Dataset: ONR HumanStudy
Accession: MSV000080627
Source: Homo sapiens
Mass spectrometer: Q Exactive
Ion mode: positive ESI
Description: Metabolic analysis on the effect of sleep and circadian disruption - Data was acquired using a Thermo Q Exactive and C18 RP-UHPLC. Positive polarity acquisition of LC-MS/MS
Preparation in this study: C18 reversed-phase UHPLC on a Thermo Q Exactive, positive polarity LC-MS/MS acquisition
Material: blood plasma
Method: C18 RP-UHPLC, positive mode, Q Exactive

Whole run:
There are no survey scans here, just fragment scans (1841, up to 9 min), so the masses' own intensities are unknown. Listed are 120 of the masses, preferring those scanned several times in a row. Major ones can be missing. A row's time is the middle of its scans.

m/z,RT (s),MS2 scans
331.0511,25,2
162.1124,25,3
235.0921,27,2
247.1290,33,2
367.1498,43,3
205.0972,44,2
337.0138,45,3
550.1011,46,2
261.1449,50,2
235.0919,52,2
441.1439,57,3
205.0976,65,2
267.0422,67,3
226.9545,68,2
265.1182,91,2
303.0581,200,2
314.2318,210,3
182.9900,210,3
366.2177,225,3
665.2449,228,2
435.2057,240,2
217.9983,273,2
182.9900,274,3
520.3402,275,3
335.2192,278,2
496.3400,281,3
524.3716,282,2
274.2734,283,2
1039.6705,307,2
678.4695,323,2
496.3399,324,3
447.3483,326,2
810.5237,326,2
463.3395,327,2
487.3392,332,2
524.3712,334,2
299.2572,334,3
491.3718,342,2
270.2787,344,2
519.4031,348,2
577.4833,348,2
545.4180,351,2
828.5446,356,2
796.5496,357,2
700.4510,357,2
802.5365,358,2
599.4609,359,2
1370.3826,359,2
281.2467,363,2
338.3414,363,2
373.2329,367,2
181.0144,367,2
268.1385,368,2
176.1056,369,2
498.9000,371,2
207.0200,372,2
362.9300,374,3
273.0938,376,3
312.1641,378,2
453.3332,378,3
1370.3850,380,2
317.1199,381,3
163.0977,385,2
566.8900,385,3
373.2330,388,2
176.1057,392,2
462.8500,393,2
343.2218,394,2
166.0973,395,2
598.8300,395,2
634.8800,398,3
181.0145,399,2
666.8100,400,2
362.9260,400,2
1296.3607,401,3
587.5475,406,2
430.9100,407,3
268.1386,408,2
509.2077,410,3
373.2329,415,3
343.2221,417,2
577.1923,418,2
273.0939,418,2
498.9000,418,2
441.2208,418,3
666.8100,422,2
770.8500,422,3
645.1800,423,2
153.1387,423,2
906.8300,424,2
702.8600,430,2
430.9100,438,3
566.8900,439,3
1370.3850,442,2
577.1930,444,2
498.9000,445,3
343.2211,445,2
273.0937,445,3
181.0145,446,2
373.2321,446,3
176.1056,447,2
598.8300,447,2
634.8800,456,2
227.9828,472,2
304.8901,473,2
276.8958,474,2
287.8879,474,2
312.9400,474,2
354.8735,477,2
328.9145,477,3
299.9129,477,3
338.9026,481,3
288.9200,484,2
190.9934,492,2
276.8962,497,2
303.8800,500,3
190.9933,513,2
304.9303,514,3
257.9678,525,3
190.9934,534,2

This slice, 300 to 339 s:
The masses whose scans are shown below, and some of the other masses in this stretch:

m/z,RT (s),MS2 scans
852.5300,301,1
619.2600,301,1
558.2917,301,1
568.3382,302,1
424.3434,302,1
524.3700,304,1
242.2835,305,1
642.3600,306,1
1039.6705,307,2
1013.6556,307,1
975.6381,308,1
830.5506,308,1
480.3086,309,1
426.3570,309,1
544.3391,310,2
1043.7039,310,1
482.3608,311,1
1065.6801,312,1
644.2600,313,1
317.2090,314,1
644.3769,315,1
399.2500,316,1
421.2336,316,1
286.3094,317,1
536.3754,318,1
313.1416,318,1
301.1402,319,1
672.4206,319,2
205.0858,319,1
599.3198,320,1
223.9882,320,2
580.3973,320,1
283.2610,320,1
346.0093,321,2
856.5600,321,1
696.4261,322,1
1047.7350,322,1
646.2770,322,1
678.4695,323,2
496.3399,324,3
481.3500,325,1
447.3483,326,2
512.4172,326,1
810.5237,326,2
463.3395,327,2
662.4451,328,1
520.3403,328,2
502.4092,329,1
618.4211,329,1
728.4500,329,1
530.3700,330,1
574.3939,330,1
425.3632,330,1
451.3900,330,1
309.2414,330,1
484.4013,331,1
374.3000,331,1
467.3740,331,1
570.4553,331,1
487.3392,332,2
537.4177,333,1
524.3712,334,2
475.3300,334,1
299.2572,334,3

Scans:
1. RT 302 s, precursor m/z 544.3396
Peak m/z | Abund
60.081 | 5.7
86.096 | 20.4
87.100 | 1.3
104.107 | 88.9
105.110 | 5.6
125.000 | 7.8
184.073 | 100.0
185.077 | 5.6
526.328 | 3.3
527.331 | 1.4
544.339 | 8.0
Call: LPC 20:4, C28H50NO7P, [M+H]+; lysophosphatidylcholine by its class-specific fragments. The chain is known only by its carbons and double bonds.
Peak formulas, by exact mass: m/z 60.081 C3H10N+; m/z 86.096 C5H12N+; m/z 104.107 C5H14NO+; m/z 125.000 C2H6O4P+; m/z 184.073 C5H15NO4P+; m/z 544.339 C28H51NO7P+ precursor

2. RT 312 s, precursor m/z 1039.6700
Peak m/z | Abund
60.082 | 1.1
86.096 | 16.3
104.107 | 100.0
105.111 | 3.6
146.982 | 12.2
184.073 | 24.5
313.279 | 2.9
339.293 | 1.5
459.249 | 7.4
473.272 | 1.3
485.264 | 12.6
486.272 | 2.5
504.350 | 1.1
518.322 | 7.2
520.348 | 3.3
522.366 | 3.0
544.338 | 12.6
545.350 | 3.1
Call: Probably LPC 18:2, C26H50NO7P, as [2M+H]+. Another ion of the same compound would help confirm this. Confidence 0.75.
Peak formulas, by exact mass: m/z 86.096 C5H12N+; m/z 104.107 C5H14NO+; m/z 184.073 C5H15NO4P+

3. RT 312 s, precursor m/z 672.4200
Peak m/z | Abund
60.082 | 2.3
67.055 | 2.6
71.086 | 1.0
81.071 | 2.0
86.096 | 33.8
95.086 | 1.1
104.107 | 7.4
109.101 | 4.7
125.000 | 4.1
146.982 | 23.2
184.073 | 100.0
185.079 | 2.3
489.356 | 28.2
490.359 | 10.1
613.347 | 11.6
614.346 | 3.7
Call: Tentative composition C33H64NNaO9P+. Confidence 0.63. Class: Glycerophospholipids.
Peak formulas, by exact mass: m/z 86.096 C5H12N+; m/z 104.107 C5H14NO+; m/z 109.101 C8H13+; m/z 146.982 C2H5NaO4P+; m/z 613.347 C30H55NaO9P+ loss of C3H9N

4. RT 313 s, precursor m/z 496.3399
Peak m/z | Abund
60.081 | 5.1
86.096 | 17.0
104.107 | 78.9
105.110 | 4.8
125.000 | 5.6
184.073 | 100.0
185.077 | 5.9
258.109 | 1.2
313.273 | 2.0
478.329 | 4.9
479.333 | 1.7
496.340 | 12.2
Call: [M+H]+ of LPC 16:0, C24H50NO7P (rule-based lipid annotation). The spectrum gives chain length, not branching or attachment site.
Peak formulas, by exact mass: m/z 60.081 C3H10N+; m/z 86.096 C5H12N+; m/z 104.107 C5H14NO+; m/z 125.000 C2H6O4P+; m/z 184.073 C5H15NO4P+; m/z 478.329 C24H49NO6P+ loss of H2O; m/z 496.340 C24H51NO7P+ precursor

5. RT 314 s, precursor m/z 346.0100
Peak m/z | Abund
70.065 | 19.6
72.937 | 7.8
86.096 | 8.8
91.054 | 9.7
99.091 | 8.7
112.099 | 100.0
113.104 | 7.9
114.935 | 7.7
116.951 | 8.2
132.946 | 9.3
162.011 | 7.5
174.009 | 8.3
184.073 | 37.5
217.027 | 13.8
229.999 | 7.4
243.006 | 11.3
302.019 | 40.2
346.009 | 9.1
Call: Likely metal adduct ion. Confidence 0.58.

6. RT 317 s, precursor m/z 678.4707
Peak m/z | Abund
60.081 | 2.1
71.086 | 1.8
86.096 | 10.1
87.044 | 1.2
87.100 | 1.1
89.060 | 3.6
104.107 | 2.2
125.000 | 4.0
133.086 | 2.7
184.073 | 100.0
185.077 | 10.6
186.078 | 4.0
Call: Composition C35H69NO9P+; not identified further. Confidence 0.98.
Peak formulas, by exact mass: m/z 86.096 C5H12N+; m/z 125.000 C2H6O4P+; m/z 184.073 C5H15NO4P+

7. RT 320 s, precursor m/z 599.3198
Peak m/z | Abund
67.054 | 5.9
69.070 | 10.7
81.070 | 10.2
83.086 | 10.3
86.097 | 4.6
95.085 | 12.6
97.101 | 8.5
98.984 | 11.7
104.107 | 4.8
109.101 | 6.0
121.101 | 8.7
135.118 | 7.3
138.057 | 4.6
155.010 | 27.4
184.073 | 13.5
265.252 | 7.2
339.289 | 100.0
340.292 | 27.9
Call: Ion C27H52O12P+, likely [M+H]+ of C27H51O12P; structure open. Confidence 0.94.
Peak formulas, by exact mass: m/z 67.054 C5H7+; m/z 69.070 C5H9+; m/z 81.070 C6H9+; m/z 83.086 C6H11+; m/z 95.085 C7H11+; m/z 97.101 C7H13+; m/z 98.984 H4O4P+; m/z 109.101 C8H13+; m/z 121.101 C9H13+; m/z 155.010 C3H8O5P+; m/z 265.252 C18H33O+; m/z 339.289 C21H39O3+

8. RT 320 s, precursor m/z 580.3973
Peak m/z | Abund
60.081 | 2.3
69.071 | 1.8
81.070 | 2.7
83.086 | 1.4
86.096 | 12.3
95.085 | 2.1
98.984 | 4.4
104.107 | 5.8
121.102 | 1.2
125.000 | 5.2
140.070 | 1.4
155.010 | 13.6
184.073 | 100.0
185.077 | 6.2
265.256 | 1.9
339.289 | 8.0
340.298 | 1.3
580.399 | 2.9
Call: Composition C29H59NO8P+; not identified further. Confidence 1.00.
Peak formulas, by exact mass: m/z 86.096 C5H12N+; m/z 98.984 H4O4P+; m/z 104.107 C5H14NO+; m/z 125.000 C2H6O4P+; m/z 155.010 C3H8O5P+; m/z 184.073 C5H15NO4P+; m/z 339.289 C21H39O3+; m/z 580.399 C29H59NO8P+ precursor

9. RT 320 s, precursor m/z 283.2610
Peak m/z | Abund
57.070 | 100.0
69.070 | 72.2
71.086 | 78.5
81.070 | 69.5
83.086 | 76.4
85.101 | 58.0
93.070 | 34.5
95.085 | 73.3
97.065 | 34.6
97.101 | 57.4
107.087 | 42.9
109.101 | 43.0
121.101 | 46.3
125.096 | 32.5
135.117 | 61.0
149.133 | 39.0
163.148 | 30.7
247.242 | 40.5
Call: Composition C18H35O2+; not identified further. Confidence 1.00.
Peak formulas, by exact mass: m/z 57.070 C4H9+; m/z 69.070 C5H9+; m/z 71.086 C5H11+; m/z 81.070 C6H9+; m/z 83.086 C6H11+; m/z 85.101 C6H13+ loss of C12H22O2; m/z 93.070 C7H9+; m/z 95.085 C7H11+ loss of C11H24O2; m/z 97.065 C6H9O+ loss of C12H26O; m/z 97.101 C7H13+ loss of C11H22O2; m/z 107.087 C8H11+; m/z 109.101 C8H13+ loss of C10H22O2; m/z 121.101 C9H13+; m/z 125.096 C8H13O+ loss of C10H22O; m/z 135.117 C10H15+; m/z 149.133 C11H17+; m/z 247.242 C18H31+ loss of 2 H2O

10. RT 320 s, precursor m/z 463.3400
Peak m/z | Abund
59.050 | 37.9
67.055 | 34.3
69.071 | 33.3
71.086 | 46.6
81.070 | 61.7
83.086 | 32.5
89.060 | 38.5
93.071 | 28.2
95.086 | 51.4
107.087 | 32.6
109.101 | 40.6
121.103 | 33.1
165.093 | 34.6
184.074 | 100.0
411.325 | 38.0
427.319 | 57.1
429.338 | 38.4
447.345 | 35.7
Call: Mass differences fit 2 H2O to 427.319. By mass alone: 109.101 C8H13+, 107.087 C8H11+, 95.086 C7H11+, 93.071 C7H9+, 89.060 C4H9O2+, 83.086 C6H11+, 81.070 C6H9+, 71.086 C5H11+, 69.071 C5H9+, 67.055 C5H7+, 59.050 C3H7O+. Possible markers: 89.060 (polyethylene glycol unit).

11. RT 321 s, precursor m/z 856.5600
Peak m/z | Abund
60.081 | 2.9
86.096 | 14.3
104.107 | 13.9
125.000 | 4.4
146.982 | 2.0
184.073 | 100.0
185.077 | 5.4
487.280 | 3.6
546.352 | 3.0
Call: By mass alone: 104.107 C5H14NO+, 86.096 C5H12N+.

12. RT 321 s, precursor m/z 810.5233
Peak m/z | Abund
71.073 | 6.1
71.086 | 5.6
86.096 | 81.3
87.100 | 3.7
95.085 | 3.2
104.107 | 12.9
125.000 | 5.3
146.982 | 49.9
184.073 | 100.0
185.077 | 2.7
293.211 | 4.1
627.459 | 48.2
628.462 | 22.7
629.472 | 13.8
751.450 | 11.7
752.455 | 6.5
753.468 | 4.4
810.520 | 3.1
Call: Tentative composition C42H78NNaO10P+. Another ion of the same compound would help confirm this. Confidence 0.79.
Peak formulas, by exact mass: m/z 71.086 C5H11+; m/z 86.096 C5H12N+; m/z 104.107 C5H14NO+; m/z 146.982 C2H5NaO4P+; m/z 751.450 C39H69NaO10P+ loss of C3H9N; m/z 753.468 C39H71NaO10P+ loss of C3H7N; m/z 810.520 C42H78NNaO10P+ precursor

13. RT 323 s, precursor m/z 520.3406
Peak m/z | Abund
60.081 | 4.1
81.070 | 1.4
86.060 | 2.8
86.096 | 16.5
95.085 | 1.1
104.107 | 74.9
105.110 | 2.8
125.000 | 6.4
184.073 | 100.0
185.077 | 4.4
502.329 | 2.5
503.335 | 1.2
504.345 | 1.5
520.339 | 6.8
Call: Level 3: LPC 18:2 | C26H50NO7P | [M+H]+. Double-bond position and branching are not determined.
Peak formulas, by exact mass: m/z 60.081 C3H10N+; m/z 86.096 C5H12N+; m/z 104.107 C5H14NO+; m/z 125.000 C2H6O4P+; m/z 184.073 C5H15NO4P+; m/z 520.339 C26H51NO7P+ precursor

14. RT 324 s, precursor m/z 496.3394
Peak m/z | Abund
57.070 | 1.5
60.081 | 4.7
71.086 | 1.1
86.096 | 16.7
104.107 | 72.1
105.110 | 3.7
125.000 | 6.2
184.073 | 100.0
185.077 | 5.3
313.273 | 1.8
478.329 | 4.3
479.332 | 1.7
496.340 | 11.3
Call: Fragments are those of a lysophosphatidylcholine. Mass fits LPC 16:0, C24H50NO7P, as [M+H]+.
Peak formulas, by exact mass: m/z 60.081 C3H10N+; m/z 86.096 C5H12N+; m/z 104.107 C5H14NO+; m/z 125.000 C2H6O4P+; m/z 184.073 C5H15NO4P+; m/z 478.329 C24H49NO6P+ loss of H2O; m/z 496.340 C24H51NO7P+ precursor

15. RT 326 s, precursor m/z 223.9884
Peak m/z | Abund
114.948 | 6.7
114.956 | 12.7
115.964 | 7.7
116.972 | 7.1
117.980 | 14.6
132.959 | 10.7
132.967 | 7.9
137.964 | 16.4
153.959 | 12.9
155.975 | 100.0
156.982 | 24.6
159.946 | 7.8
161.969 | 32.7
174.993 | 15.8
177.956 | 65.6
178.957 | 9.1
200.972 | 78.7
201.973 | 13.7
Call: Likely inorganic or metal-containing ion. Confidence 0.80.

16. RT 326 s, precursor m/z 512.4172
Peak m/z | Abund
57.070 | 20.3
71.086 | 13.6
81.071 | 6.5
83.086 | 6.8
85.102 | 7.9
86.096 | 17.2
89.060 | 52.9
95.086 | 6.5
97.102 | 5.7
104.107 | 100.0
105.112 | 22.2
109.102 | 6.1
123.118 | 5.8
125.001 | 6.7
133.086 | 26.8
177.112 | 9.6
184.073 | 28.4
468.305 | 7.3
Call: Composition C26H58NO8+; not identified further. Confidence 0.92.
Peak formulas, by exact mass: m/z 57.070 C4H9+; m/z 71.086 C5H11+; m/z 81.071 C6H9+; m/z 83.086 C6H11+; m/z 85.102 C6H13+; m/z 89.060 C4H9O2+; m/z 95.086 C7H11+; m/z 97.102 C7H13+; m/z 109.102 C8H13+; m/z 133.086 C6H13O3+; m/z 177.112 C8H17O4+

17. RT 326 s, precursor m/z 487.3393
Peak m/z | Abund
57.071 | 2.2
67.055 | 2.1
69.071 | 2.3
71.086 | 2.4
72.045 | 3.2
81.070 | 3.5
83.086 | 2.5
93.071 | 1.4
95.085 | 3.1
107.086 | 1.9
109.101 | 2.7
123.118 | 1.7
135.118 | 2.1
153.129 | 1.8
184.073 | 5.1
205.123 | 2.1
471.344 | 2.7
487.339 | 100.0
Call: By mass alone: 123.118 C9H15+, 109.101 C8H13+, 107.086 C8H11+, 95.085 C7H11+, 93.071 C7H9+, 83.086 C6H11+, 81.070 C6H9+, 72.045 C3H6NO+, 71.086 C5H11+, 69.071 C5H9+, 67.055 C5H7+, 57.071 C4H9+.

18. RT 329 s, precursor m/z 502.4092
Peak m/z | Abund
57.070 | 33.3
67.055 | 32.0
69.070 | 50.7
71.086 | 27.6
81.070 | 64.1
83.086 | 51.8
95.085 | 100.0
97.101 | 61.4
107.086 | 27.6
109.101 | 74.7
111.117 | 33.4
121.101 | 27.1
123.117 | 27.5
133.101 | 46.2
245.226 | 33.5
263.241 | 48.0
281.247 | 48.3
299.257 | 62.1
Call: Ion C28H56NO6+, likely [M+NH4]+ of C28H52O6; structure open. Confidence 0.97.
Peak formulas, by exact mass: m/z 57.070 C4H9+; m/z 67.055 C5H7+; m/z 69.070 C5H9+; m/z 71.086 C5H11+; m/z 81.070 C6H9+; m/z 83.086 C6H11+; m/z 95.085 C7H11+; m/z 97.101 C7H13+; m/z 107.086 C8H11+; m/z 109.101 C8H13+; m/z 111.117 C8H15+; m/z 121.101 C9H13+; m/z 123.117 C9H15+; m/z 133.101 C10H13+; m/z 245.226 C18H29+; m/z 281.247 C18H33O2+; m/z 299.257 C18H35O3+

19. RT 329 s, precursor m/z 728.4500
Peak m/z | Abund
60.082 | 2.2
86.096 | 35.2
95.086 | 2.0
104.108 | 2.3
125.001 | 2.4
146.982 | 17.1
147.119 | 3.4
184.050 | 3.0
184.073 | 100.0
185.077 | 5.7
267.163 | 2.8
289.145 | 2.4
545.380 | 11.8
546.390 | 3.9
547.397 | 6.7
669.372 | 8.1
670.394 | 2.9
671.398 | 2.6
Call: Composition C36H68NNaO10P+; not identified further. Confidence 0.94. Class: Glycerophospholipids.
Peak formulas, by exact mass: m/z 86.096 C5H12N+; m/z 146.982 C2H5NaO4P+; m/z 669.372 C33H59NaO10P+ loss of C3H9N

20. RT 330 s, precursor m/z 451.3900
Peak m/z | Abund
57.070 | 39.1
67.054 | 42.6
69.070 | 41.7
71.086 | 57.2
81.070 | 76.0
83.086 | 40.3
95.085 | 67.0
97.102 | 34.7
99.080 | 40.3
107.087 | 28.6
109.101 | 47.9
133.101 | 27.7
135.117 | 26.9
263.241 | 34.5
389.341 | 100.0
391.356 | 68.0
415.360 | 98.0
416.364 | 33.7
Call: By mass alone: 135.117 C10H15+, 133.101 C10H13+, 109.101 C8H13+, 107.087 C8H11+, 97.102 C7H13+, 95.085 C7H11+, 83.086 C6H11+, 81.070 C6H9+, 71.086 C5H11+, 69.070 C5H9+, 67.054 C5H7+, 57.070 C4H9+.

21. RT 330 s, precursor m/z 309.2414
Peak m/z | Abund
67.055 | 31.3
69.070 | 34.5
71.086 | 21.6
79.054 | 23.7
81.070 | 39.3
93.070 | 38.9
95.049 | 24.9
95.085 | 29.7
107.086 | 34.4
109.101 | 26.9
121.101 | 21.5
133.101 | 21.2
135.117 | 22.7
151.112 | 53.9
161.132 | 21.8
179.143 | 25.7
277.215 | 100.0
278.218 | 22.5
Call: Probably FA 18:3;O methyl ester, C19H32O3, as [M+H]+. Confidence 0.75.
Peak formulas, by exact mass: m/z 67.055 C5H7+; m/z 69.070 C5H9+; m/z 71.086 C5H11+; m/z 79.054 C6H7+; m/z 81.070 C6H9+; m/z 93.070 C7H9+; m/z 95.049 C6H7O+; m/z 95.085 C7H11+; m/z 107.086 C8H11+; m/z 109.101 C8H13+; m/z 121.101 C9H13+ loss of C10H20O3; m/z 133.101 C10H13+ loss of C9H20O3; m/z 135.117 C10H15+ loss of C9H18O3; m/z 151.112 C10H15O+ loss of C9H18O2; m/z 161.132 C12H17+ loss of C7H16O3; m/z 179.143 C12H19O+ loss of C7H14O2; m/z 277.215 C18H29O2+ loss of CH4O

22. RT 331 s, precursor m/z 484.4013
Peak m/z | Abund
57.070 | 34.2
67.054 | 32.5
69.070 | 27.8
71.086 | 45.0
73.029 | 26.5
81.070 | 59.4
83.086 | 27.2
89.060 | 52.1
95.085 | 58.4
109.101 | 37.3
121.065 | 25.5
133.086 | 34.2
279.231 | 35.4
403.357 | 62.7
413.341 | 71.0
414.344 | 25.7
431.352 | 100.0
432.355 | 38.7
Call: Ion C28H54NO5+, likely [M+NH4]+ of C28H50O5; structure open. Confidence 0.85.
Peak formulas, by exact mass: m/z 57.070 C4H9+; m/z 67.054 C5H7+; m/z 69.070 C5H9+; m/z 71.086 C5H11+; m/z 73.029 C3H5O2+; m/z 81.070 C6H9+; m/z 83.086 C6H11+; m/z 95.085 C7H11+; m/z 109.101 C8H13+; m/z 121.065 C8H9O+; m/z 279.231 C18H31O2+; m/z 403.357 C27H47O2+; m/z 413.341 C28H45O2+; m/z 431.352 C28H47O3+ loss of 2 H2O + NH3

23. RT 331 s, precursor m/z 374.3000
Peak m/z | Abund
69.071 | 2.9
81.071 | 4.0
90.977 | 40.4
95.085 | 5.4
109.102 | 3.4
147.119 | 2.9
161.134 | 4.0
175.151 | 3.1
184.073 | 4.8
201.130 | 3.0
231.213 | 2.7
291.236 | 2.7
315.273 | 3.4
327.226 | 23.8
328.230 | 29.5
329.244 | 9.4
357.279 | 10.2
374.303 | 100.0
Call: Tentative composition C22H41NNaO2+. Another ion of the same compound would help confirm this.

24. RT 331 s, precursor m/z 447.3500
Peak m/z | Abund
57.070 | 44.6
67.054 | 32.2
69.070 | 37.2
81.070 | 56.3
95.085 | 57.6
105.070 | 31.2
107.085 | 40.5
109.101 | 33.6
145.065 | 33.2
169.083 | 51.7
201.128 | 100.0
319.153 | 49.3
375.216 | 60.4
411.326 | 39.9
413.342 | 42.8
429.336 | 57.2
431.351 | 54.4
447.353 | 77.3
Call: Tentative composition C28H47O4+. This scan alone may not settle the call. Confidence 0.71.
Peak formulas, by exact mass: m/z 57.070 C4H9+; m/z 67.054 C5H7+; m/z 69.070 C5H9+; m/z 81.070 C6H9+; m/z 95.085 C7H11+; m/z 105.070 C8H9+; m/z 107.085 C8H11+; m/z 109.101 C8H13+; m/z 145.065 C10H9O+; m/z 201.128 C14H17O+; m/z 411.326 C28H43O2+ loss of 2 H2O; m/z 429.336 C28H45O3+ loss of H2O

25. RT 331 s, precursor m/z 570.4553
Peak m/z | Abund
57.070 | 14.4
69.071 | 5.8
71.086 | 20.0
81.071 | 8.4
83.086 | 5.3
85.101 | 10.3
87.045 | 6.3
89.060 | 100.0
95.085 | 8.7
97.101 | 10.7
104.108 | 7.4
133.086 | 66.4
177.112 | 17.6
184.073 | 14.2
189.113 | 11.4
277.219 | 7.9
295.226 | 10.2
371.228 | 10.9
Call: [M+NH4]+ of C29H60O9; a weak lead is CCCCCCCCCCCCCOCCOCCOCCOCCOCCOCCOCCOCCO or something close to it. Confidence 0.51.
Peak formulas, by exact mass: m/z 57.070 C4H9+; m/z 69.071 C5H9+; m/z 71.086 C5H11+; m/z 81.071 C6H9+; m/z 83.086 C6H11+; m/z 85.101 C6H13+; m/z 87.045 C4H7O2+; m/z 89.060 C4H9O2+; m/z 95.085 C7H11+; m/z 97.101 C7H13+; m/z 133.086 C6H13O3+; m/z 177.112 C8H17O4+; m/z 189.113 C9H17O4+; m/z 295.226 C18H31O3+; m/z 371.228 C16H35O9+ loss of C13H29N

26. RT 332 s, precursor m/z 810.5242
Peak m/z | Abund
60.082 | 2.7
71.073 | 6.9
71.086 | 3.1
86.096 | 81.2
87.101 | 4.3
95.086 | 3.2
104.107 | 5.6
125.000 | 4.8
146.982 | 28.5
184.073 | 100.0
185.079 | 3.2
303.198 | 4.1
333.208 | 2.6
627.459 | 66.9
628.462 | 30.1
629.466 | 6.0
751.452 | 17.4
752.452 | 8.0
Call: Tentative composition C42H78NNaO10P+. Another ion of the same compound would help confirm this. Confidence 0.68.
Peak formulas, by exact mass: m/z 86.096 C5H12N+; m/z 104.107 C5H14NO+; m/z 146.982 C2H5NaO4P+; m/z 751.452 C39H69NaO10P+ loss of C3H9N; m/z 752.452 C38H68NNaO10P+ loss of C4H10

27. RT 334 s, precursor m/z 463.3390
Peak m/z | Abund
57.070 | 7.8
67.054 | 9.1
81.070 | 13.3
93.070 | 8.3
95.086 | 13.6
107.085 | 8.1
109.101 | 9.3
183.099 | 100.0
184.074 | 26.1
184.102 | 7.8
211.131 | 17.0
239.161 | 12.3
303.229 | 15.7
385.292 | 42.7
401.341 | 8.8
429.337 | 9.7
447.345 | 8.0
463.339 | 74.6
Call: Mass differences fit C6H6 to 385.292. By mass alone: 109.101 C8H13+, 107.085 C8H11+, 95.086 C7H11+, 93.070 C7H9+, 81.070 C6H9+, 67.054 C5H7+, 57.070 C4H9+.

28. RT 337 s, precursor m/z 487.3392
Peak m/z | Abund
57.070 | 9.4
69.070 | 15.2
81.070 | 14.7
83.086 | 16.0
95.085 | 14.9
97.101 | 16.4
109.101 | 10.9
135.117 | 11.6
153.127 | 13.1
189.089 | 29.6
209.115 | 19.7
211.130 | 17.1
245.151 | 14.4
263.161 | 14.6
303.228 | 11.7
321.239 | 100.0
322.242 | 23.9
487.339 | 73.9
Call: By mass alone: 135.117 C10H15+, 109.101 C8H13+, 97.101 C7H13+, 95.085 C7H11+, 83.086 C6H11+, 81.070 C6H9+, 69.070 C5H9+, 57.070 C4H9+.

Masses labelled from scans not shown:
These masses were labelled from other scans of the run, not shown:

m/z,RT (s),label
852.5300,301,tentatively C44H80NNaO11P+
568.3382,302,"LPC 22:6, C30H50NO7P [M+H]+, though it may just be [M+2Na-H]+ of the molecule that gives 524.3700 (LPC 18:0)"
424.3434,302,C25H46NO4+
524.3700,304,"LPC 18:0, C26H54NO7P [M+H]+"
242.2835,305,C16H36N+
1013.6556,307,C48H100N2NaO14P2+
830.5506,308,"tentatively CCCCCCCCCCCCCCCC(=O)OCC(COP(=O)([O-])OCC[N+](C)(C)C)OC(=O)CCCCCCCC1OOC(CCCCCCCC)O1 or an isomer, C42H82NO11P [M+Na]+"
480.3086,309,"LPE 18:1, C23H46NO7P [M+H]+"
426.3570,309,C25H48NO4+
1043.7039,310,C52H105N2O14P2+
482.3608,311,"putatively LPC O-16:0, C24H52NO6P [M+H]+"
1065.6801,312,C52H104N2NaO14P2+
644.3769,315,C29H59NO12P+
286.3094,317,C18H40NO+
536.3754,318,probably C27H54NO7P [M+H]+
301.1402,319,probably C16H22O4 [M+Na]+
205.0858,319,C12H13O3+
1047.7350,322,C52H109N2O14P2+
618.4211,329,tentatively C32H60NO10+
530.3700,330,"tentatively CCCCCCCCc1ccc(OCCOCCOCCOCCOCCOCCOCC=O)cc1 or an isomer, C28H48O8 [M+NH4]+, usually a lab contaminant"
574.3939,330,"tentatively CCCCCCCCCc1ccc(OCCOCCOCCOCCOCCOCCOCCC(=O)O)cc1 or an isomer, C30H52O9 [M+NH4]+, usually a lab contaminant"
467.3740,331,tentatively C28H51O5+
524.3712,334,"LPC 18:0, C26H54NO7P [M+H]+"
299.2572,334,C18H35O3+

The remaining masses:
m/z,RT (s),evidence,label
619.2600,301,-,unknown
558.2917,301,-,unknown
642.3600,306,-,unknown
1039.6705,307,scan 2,"likely LPC 18:2, C26H50NO7P [2M+H]+"
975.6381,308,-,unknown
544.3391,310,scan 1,"LPC 20:4, C28H50NO7P [M+H]+"
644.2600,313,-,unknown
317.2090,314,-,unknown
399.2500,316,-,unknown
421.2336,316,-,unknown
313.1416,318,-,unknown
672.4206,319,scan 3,tentatively C33H64NNaO9P+
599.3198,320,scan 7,probably C27H51O12P [M+H]+
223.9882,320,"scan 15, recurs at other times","probably an inorganic or metal-containing ion (perhaps background, or a peak's tail)"
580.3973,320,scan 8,C29H59NO8P+
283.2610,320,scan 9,C18H35O2+
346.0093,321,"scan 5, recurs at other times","probably a metal adduct ion (perhaps background, or a peak's tail)"
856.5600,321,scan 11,unknown
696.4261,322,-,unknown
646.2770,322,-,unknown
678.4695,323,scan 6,C35H69NO9P+
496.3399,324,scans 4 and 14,"LPC 16:0, C24H50NO7P [M+H]+"
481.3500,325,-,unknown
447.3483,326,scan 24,tentatively C28H47O4+
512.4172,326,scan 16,C26H58NO8+
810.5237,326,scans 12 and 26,tentatively C42H78NNaO10P+
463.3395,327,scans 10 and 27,unknown
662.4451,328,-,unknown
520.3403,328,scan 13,"LPC 18:2, C26H50NO7P [M+H]+"
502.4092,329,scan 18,probably C28H52O6 [M+NH4]+
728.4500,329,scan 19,C36H68NNaO10P+
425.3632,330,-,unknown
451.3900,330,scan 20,unknown
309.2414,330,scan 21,"likely FA 18:3;O methyl ester, C19H32O3 [M+H]+"
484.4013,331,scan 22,probably C28H50O5 [M+NH4]+
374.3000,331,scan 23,tentatively C22H41NNaO2+
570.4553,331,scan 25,"tentatively CCCCCCCCCCCCCOCCOCCOCCOCCOCCOCCOCCOCCO or an isomer, C29H60O9 [M+NH4]+, usually a lab contaminant"
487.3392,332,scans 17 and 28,unknown
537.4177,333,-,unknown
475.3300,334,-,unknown